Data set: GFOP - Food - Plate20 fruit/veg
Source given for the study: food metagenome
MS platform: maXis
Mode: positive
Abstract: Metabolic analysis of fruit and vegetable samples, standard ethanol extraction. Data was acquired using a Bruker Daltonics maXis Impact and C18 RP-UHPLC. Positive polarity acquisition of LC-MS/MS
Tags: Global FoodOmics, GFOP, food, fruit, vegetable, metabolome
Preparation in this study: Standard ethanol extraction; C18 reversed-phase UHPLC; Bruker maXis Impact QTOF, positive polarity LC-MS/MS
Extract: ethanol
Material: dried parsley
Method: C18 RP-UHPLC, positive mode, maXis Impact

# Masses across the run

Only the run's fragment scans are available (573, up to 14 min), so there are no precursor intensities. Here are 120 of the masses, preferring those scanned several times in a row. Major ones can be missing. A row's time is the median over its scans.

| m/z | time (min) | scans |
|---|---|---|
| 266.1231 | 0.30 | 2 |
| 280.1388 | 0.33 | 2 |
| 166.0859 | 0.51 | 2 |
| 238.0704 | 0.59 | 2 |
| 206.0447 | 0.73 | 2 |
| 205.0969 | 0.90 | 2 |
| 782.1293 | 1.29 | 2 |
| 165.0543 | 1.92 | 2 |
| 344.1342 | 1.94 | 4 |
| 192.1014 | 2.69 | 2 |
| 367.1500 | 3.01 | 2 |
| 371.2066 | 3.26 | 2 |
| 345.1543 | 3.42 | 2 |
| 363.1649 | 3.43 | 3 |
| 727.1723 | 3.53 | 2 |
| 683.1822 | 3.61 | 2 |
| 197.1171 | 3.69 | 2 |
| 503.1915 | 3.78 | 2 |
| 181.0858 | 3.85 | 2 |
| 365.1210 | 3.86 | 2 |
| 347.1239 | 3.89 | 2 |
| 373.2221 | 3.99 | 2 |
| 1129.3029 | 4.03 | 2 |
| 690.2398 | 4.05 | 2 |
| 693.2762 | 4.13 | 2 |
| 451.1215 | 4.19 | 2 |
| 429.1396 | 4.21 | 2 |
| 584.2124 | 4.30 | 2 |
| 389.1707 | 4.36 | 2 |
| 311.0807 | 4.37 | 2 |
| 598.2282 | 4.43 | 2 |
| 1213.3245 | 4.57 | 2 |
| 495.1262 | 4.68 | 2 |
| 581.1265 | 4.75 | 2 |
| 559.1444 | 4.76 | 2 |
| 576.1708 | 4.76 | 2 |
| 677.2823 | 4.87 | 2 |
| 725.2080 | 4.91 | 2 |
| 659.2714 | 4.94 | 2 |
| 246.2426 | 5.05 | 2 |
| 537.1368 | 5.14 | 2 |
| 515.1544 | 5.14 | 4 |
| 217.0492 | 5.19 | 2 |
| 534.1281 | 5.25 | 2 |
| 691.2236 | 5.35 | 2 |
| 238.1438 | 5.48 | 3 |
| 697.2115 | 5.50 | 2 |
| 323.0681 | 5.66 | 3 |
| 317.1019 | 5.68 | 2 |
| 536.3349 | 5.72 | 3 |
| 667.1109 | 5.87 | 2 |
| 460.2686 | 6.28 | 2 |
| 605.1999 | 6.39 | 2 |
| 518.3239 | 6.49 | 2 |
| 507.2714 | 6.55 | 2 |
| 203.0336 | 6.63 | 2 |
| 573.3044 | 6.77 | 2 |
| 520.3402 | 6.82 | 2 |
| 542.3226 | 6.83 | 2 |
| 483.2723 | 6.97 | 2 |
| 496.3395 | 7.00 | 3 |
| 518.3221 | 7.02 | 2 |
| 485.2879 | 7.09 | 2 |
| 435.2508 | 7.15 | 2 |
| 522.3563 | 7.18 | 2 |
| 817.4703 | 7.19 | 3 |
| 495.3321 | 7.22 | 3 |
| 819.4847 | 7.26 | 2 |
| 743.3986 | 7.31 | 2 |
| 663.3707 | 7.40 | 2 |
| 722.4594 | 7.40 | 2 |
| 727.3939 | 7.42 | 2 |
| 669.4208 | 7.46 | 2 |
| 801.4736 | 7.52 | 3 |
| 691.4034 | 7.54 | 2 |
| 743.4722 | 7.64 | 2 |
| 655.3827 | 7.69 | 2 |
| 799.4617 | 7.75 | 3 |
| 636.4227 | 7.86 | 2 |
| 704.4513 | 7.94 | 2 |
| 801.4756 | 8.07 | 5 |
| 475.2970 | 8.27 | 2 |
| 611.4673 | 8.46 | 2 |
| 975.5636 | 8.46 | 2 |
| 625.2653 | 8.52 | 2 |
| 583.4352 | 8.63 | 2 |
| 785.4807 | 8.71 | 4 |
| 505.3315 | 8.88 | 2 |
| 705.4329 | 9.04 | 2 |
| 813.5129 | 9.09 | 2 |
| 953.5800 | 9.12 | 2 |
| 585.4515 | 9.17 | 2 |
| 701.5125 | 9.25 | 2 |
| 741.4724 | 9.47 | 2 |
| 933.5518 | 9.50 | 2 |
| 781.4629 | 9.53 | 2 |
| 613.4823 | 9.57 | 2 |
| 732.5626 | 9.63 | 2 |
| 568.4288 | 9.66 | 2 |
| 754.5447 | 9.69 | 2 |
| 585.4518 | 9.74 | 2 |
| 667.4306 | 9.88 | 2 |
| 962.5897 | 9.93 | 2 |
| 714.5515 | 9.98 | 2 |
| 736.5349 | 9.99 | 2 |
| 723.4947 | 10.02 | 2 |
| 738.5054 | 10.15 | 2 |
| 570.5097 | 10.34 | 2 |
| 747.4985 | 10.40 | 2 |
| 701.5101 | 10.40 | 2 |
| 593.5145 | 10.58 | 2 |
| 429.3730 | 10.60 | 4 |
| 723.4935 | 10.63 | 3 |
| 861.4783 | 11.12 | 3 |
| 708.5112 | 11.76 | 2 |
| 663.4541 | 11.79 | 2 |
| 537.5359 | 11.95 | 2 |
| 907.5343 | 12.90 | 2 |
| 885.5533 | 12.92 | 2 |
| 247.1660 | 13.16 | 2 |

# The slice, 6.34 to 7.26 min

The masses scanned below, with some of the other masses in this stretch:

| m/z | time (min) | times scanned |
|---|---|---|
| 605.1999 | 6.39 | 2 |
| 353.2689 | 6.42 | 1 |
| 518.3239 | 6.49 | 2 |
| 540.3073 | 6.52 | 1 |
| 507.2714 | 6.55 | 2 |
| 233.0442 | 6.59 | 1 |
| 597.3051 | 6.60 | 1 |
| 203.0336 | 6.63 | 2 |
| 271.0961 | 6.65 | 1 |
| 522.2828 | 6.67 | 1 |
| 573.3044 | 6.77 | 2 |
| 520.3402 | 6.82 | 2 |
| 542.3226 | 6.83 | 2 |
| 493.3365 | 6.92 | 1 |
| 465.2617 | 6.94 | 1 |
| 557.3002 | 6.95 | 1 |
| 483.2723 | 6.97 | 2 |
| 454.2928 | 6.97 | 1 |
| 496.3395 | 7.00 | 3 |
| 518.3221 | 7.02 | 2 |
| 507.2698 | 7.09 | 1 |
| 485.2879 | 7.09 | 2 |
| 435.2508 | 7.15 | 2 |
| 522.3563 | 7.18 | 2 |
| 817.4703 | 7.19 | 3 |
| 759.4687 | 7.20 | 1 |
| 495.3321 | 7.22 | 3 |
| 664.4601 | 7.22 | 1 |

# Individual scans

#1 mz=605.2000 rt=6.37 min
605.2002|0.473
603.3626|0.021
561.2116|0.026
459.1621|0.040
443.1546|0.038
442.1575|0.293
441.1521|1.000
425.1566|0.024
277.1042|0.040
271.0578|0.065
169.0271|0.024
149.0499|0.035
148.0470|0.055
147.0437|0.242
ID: Best ion formula, uncertain: C31H34NaO11+.
Peak assignments:
  147.0437 C9H7O2+
  271.0578 C13H12NaO5+
  605.2002 precursor

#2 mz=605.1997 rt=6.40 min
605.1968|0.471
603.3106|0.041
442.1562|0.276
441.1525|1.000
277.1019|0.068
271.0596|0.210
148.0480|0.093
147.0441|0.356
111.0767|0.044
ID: Likely formula C31H34O11 ([M+Na]+, ion C31H34NaO11+).
Peak assignments:
  147.0441 C9H7O2+
  271.0596 C15H11O5+
  277.1019 C22H13+
  605.1968 precursor

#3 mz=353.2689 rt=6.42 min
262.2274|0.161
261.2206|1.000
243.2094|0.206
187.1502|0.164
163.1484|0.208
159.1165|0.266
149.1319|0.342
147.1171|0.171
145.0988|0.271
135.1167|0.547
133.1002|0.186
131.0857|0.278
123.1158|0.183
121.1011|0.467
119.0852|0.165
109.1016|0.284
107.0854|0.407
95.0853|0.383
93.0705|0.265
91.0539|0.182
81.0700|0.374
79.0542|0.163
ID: Ion formula C21H37O4+; adduct and structure open.
Peak assignments:
  79.0542 C6H7+
  81.0700 C6H9+
  91.0539 C7H7+
  93.0705 C7H9+
  95.0853 C7H11+
  107.0854 C8H11+
  109.1016 C8H13+
  119.0852 C9H11+
  121.1011 C9H13+
  123.1158 C9H15+
  131.0857 C10H11+
  133.1002 C10H13+
  135.1167 C10H15+
  147.1171 C11H15+
  149.1319 C11H17+
  159.1165 C12H15+
  163.1484 C12H19+
  243.2094 C18H27+
  261.2206 C18H29O+
  262.2274 C18H30O+•

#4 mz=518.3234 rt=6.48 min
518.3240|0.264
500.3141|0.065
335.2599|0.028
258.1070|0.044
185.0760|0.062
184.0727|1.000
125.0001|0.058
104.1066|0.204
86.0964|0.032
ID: Lipid: LPC 18:3 (C26H48NO7P, [M+H]+).
Peak assignments:
  104.1066 C5H14NO+
  125.0001 C2H6O4P+
  184.0727 C5H15NO4P+
  500.3141 C26H47NO6P+
  518.3240 precursor

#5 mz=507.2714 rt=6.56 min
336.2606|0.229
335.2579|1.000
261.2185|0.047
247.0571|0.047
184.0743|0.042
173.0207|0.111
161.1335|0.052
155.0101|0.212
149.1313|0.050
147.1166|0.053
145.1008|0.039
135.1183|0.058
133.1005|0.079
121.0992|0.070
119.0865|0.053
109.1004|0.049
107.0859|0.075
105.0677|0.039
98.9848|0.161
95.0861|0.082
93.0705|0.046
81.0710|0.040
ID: Likely the lipid LPG 18:3 (C24H43O9P, [M+H]+).
Peak assignments:
  93.0705 C7H9+
  95.0861 C7H11+
  98.9848 H4O4P+
  107.0859 C8H11+
  109.1004 C8H13+
  133.1005 C10H13+
  147.1166 C11H15+
  149.1313 C11H17+
  155.0101 C3H8O5P+
  173.0207 C3H10O6P+
  247.0571 C6H16O8P+
  335.2579 C21H35O3+

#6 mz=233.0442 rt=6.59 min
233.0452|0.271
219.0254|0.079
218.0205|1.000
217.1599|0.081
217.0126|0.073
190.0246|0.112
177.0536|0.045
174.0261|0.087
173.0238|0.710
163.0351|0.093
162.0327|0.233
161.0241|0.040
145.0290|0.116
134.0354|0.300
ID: Likely formula C12H8O5 ([M+H]+, ion C12H9O5+). Class: Coumarins and derivatives.
Peak assignments:
  134.0354 C8H6O2+•
  145.0290 C9H5O2+
  177.0536 C10H9O3+
  218.0205 C11H6O5+•
  233.0452 precursor
Chance of each structure for C12H8O5 [M+H]+:
  0.06 8-Hydroxybergapten, COc1c2ccoc2c(O)c2oc(=O)ccc12
  0.06 5-Hydroxyxanthotoxin, COc1c2occc2c(O)c2ccc(=O)oc12
  0.03 6-hydroxy-5-methoxyfuro[2,3-h]chromen-2-one, COc1c(O)c2occc2c2oc(=O)ccc12 (in silico)
  0.85 something else

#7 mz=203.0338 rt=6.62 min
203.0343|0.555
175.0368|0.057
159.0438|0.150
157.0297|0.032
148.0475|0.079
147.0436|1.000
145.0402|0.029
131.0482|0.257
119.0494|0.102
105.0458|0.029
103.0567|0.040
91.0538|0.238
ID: Ion formula C11H7O4+; adduct and structure open. Class: Coumarins and derivatives.
Peak assignments:
  119.0494 C8H7O+
  131.0482 C9H7O+
  147.0436 C9H7O2+
  159.0438 C10H7O2+
  203.0343 precursor

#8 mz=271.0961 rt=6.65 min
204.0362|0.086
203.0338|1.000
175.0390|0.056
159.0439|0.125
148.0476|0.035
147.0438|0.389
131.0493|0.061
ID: Tentatively Imperatorin, CC(C)=CCOc1c2occc2cc2ccc(=O)oc12 (C16H14O4, [M+H]+).
Peak assignments:
  131.0493 C9H7O+
  147.0438 C9H7O2+
  159.0439 C10H7O2+
  175.0390 C10H7O3+
  203.0338 C11H7O4+
Chance of each structure for C16H14O4 [M+H]+:
  0.61 Imperatorin, CC(C)=CCOc1c2occc2cc2ccc(=O)oc12
  0.09 isoimperatorin, CC(C)=CCOc1c2ccoc2cc2oc(=O)ccc12
  0.09 9-(2-methylbut-3-en-2-yloxy)furo[3,2-g]chromen-7-one, C=CC(C)(C)Oc1c2occc2cc2ccc(=O)oc12
  0.21 something else

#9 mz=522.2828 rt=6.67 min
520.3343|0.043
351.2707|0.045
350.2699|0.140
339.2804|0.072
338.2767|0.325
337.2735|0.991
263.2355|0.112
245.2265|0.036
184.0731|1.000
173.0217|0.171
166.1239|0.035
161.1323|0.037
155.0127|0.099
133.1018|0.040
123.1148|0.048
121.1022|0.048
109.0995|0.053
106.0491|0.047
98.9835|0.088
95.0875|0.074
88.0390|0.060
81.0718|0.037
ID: Likely the lipid LPS 18:2 (C24H44NO9P, [M+H]+).
Peak assignments:
  88.0390 C3H6NO2+
  98.9835 H4O4P+
  106.0491 C3H8NO3+
  184.0731 C5H15NO4P+
  263.2355 C18H31O+
  337.2735 C21H37O3+
  350.2699 C21H36NO3+

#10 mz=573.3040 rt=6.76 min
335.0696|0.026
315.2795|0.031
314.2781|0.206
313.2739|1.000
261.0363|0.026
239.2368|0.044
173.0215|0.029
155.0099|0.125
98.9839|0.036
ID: Likely the lipid LPI 16:0 (C25H49O12P, [M+H]+).
Peak assignments:
  155.0099 C3H8O5P+
  239.2368 C16H31O+
  313.2739 C19H37O3+

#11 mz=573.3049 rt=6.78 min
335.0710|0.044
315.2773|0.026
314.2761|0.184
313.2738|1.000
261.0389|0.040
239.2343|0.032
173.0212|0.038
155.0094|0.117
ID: Likely the lipid LPI 16:0 (C25H49O12P, [M+H]+).
Peak assignments:
  155.0094 C3H8O5P+
  261.0389 C13H9O6+
  313.2738 C19H37O3+

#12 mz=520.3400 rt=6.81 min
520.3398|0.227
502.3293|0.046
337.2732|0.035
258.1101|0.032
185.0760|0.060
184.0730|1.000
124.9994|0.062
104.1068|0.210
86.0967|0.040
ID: Fragments are those of a lysophosphatidylcholine. Mass fits LPC 18:2, C26H50NO7P, as [M+H]+.
Peak assignments:
  104.1068 C5H14NO+
  124.9994 C2H6O4P+
  184.0730 C5H15NO4P+
  502.3293 C26H49NO6P+
  520.3398 precursor

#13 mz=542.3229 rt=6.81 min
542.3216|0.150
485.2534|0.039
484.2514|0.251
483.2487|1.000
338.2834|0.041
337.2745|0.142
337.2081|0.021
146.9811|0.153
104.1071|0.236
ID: Comes out with scan 12, and the two masses fit one molecule, C26H50NO7P, as [M+H]+ there and [M+Na]+ here. That would make the ion C26H50NNaO7P+.
Peak assignments:
  104.1071 C5H14NO+
  146.9811 C2H5NaO4P+
  337.2745 C21H37O3+
  338.2834 C24H36N+
  483.2487 C23H41NaO7P+
  542.3216 precursor

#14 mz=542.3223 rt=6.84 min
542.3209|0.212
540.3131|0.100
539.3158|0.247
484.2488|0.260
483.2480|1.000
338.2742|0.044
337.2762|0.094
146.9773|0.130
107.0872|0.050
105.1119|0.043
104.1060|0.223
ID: Comes out with scan 12, and the two masses fit one molecule, C26H50NO7P, as [M+H]+ there and [M+Na]+ here. The ion is then C26H50NNaO7P+.
Peak assignments:
  104.1060 C5H14NO+
  483.2480 C23H41NaO7P+
  542.3209 precursor

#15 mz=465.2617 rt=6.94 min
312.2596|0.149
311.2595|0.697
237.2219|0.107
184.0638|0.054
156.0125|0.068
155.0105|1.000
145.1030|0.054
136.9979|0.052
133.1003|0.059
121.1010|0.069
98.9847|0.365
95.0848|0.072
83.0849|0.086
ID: Tentatively the lipid LPG 16:1 (C22H43O9P, [M+H-H2O]+).
Peak assignments:
  83.0849 C6H11+
  95.0848 C7H11+
  98.9847 H4O4P+
  121.1010 C9H13+
  133.1003 C10H13+
  155.0105 C3H8O5P+
  237.2219 C16H29O+

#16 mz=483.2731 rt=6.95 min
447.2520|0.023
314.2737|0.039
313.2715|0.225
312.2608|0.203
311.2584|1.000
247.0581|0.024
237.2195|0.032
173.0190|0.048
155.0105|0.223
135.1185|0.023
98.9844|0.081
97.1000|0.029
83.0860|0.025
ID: Elutes with scan 15, and together they fit one molecule, C22H43O9P, as [M+H-H2O]+ there and [M+H]+ here. Tentatively the lipid LPG 16:1 (C22H43O9P, [M+H]+).
Peak assignments:
  98.9844 H4O4P+
  155.0105 C3H8O5P+
  311.2584 C19H35O3+
  313.2715 C19H37O3+

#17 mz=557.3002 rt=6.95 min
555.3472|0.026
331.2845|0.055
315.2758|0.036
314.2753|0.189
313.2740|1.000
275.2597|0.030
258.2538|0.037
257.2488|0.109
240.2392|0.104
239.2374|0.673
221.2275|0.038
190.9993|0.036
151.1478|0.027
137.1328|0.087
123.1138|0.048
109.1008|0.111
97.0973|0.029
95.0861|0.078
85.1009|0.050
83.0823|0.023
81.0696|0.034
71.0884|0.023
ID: Tentatively the lipid SQMG 16:0 (C25H48O11S, [M+H]+).
Peak assignments:
  85.1009 C6H13+
  95.0861 C7H11+
  109.1008 C8H13+
  137.1328 C10H17+
  239.2374 C16H31O+
  313.2740 C19H37O3+
  331.2845 C19H39O4+

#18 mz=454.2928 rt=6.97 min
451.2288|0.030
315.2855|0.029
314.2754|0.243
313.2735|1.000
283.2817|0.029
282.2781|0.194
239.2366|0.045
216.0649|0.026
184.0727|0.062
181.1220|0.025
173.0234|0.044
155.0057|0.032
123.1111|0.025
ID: Ion formula C21H45NO7P+; adduct and structure open.
Peak assignments:
  184.0727 C5H15NO4P+
  239.2366 C16H31O+
  282.2781 C18H36NO+
  313.2735 C19H37O3+

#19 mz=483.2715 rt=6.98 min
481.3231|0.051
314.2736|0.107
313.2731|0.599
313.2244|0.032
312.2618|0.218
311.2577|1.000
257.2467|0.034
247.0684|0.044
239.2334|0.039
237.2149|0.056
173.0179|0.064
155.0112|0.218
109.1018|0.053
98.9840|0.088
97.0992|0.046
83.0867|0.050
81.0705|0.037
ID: Elutes with scan 15, and together they fit one molecule, C22H43O9P, as [M+H-H2O]+ there and [M+H]+ here. Tentatively the lipid LPG 16:1 (C22H43O9P, [M+H]+).
Peak assignments:
  98.9840 H4O4P+
  109.1018 C8H13+
  311.2577 C19H35O3+
  313.2731 C19H37O3+

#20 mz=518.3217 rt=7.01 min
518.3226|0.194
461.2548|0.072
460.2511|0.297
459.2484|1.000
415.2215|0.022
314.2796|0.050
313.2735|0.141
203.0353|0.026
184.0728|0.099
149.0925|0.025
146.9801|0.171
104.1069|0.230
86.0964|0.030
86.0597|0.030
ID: [M+Na]+ of C24H50NO7P. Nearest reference: LPC 16:0; the fit is partial.
Peak assignments:
  86.0964 C5H12N+
  104.1069 C5H14NO+
  313.2735 C19H37O3+
  415.2215 C19H37NaO6P+
  459.2484 C21H41NaO7P+
  518.3226 precursor

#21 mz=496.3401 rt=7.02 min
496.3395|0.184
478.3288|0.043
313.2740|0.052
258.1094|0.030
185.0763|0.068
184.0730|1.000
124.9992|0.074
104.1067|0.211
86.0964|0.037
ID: Appears at about the same time as scan 20, and together they fit one molecule, C24H50NO7P, as [M+Na]+ there and [M+H]+ here. Fragments are those of a lysophosphatidylcholine. Mass fits LPC 16:0, C24H50NO7P, as [M+H]+.
Peak assignments:
  104.1067 C5H14NO+
  124.9992 C2H6O4P+
  184.0730 C5H15NO4P+
  313.2740 C19H37O3+
  478.3288 C24H49NO6P+
  496.3395 precursor

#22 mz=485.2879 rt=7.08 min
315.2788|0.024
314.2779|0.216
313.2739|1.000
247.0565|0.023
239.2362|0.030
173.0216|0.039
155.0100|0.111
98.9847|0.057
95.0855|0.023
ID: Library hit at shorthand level: LPG 16:0 | C22H45O9P | [M+H]+.
Peak assignments:
  155.0100 C3H8O5P+
  173.0216 C3H10O6P+
  239.2362 C16H31O+
  247.0565 C6H16O8P+
  313.2739 C19H37O3+

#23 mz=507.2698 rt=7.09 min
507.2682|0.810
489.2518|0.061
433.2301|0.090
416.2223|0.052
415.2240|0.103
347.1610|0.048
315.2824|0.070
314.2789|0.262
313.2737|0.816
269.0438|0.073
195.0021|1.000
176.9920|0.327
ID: Elutes with scan 22, and the two masses fit one molecule, C22H45O9P, as [M+H]+ there and [M+Na]+ here. Lipid LPG 16:0 (C22H45O9P, [M+Na]+); chains and positions are not fixed.
Peak assignments:
  176.9920 C3H7NaO5P+
  195.0021 C3H9NaO6P+
  313.2737 C19H37O3+
  415.2240 C21H36O6P+
  433.2301 C19H39NaO7P+
  507.2682 precursor

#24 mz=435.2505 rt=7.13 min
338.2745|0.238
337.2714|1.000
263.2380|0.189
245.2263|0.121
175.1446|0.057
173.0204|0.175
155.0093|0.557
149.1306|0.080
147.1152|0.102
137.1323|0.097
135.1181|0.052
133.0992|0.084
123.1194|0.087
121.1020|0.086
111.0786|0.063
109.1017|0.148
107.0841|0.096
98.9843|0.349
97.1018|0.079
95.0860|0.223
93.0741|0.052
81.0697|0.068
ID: Tentatively the lipid LPA 18:2 (C21H39O7P, [M+H]+).
Peak assignments:
  81.0697 C6H9+
  95.0860 C7H11+
  97.1018 C7H13+
  98.9843 H4O4P+
  109.1017 C8H13+
  137.1323 C10H17+
  155.0093 C3H8O5P+
  173.0204 C3H10O6P+
  245.2263 C18H29+
  337.2714 C21H37O3+

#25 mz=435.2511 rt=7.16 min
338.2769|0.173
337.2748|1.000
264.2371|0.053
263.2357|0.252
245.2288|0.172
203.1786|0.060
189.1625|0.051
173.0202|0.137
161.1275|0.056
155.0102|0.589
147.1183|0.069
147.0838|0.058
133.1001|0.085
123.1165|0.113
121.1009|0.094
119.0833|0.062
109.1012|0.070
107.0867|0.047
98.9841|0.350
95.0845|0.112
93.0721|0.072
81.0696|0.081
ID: Tentatively the lipid LPA 18:2 (C21H39O7P, [M+H]+).
Peak assignments:
  81.0696 C6H9+
  95.0845 C7H11+
  98.9841 H4O4P+
  109.1012 C8H13+
  121.1009 C9H13+
  123.1165 C9H15+
  133.1001 C10H13+
  155.0102 C3H8O5P+
  173.0202 C3H10O6P+
  189.1625 C14H21+
  203.1786 C15H23+
  263.2357 C18H31O+
  337.2748 C21H37O3+

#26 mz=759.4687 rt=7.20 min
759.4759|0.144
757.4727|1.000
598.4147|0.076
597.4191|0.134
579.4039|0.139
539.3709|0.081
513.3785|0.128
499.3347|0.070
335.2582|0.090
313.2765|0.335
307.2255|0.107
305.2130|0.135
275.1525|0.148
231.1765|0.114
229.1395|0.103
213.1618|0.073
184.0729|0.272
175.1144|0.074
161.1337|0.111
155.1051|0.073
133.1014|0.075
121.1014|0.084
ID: Precursor loses C6H12O6 to 579.4039. Low-mass fragments fit 133.1014 C10H13+, 121.1014 C9H13+.

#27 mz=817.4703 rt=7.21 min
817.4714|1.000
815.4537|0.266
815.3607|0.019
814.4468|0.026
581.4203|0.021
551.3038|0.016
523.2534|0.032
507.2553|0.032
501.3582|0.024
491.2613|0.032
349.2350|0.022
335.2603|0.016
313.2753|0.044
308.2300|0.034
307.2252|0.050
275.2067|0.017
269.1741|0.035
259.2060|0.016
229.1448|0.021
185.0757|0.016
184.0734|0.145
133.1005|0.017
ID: Low-mass fragments fit 133.1005 C10H13+.

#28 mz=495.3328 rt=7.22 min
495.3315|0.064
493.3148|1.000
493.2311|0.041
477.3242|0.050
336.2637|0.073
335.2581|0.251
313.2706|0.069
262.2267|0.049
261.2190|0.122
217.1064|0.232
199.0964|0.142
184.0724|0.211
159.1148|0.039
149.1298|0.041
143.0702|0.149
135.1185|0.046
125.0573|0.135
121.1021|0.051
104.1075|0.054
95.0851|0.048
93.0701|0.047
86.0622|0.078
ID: Low-mass fragments fit 143.0702 C7H11O3+, 104.1075 C5H14NO+.

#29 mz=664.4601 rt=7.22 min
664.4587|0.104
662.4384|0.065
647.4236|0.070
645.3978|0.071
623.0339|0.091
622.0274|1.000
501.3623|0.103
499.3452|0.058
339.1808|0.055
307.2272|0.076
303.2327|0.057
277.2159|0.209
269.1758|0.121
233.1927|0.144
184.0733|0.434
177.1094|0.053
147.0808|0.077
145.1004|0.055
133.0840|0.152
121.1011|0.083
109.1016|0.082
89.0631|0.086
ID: Low-mass fragments fit 145.1004 C11H13+, 121.1011 C9H13+, 109.1016 C8H13+.

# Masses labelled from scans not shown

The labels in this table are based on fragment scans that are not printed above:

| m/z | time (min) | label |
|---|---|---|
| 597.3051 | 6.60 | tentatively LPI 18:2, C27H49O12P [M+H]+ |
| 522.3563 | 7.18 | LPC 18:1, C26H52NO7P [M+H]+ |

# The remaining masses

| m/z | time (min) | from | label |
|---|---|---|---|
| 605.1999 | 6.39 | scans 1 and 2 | probably C31H34O11 [M+Na]+ |
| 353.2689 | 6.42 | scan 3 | C21H37O4+ |
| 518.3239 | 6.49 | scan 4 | LPC 18:3, C26H48NO7P [M+H]+ |
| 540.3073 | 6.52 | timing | probably [M+Na]+ of the molecule that gives 518.3239 (LPC 18:3) |
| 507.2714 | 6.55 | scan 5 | likely LPG 18:3, C24H43O9P [M+H]+ |
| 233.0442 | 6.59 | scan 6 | probably C12H8O5 [M+H]+ |
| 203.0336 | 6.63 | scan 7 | C11H7O4+ |
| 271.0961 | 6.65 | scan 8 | tentatively Imperatorin, C16H14O4 [M+H]+ |
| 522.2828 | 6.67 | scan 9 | likely LPS 18:2, C24H44NO9P [M+H]+ |
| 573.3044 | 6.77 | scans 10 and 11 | likely LPI 16:0, C25H49O12P [M+H]+ |
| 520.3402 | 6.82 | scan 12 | LPC 18:2, C26H50NO7P [M+H]+ |
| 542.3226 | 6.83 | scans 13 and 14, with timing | probably [M+Na]+ of the molecule that gives 520.3402 (LPC 18:2) |
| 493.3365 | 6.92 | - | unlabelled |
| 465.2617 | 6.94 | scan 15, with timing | probably [M+H-H2O]+ of the molecule that gives 483.2723 (tentatively LPG 16:1) |
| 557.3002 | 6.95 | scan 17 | tentatively SQMG 16:0, C25H48O11S [M+H]+ |
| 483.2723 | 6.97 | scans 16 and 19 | tentatively LPG 16:1, C22H43O9P [M+H]+ |
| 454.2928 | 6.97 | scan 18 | C21H45NO7P+ |
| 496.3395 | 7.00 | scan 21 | LPC 16:0, C24H50NO7P [M+H]+ |
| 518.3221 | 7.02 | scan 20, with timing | probably [M+Na]+ of the molecule that gives 496.3395 (LPC 16:0) |
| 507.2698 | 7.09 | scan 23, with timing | probably [M+Na]+ of the molecule that gives 485.2879 (putatively LPG 16:0) |
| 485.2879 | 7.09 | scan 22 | putatively LPG 16:0, C22H45O9P [M+H]+ |
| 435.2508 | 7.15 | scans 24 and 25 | tentatively LPA 18:2, C21H39O7P [M+H]+ |
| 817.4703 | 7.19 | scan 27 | unlabelled |
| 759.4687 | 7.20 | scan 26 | unlabelled |
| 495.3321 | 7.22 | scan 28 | unlabelled |
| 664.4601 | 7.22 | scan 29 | unlabelled |

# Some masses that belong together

- At 6.49 min, 2 masses probably come from one molecule, LPC 18:3 (C26H48NO7P): 518.3239 [M+H]+ and 540.3073 [M+Na]+.
- At 6.82 min, 2 masses probably come from one molecule, LPC 18:2 (C26H50NO7P): 520.3402 [M+H]+ and 542.3226 [M+Na]+.
- At 6.97 min, 2 masses probably come from one molecule, tentatively LPG 16:1 (C22H43O9P): 483.2723 [M+H]+ and 465.2617 [M+H-H2O]+.
- At 7.00 min, 2 masses probably come from one molecule, LPC 16:0 (C24H50NO7P): 496.3395 [M+H]+ and 518.3221 [M+Na]+.
- At 7.09 min, 2 masses probably come from one molecule, putatively LPG 16:0 (C22H45O9P): 485.2879 [M+H]+ and 507.2698 [M+Na]+.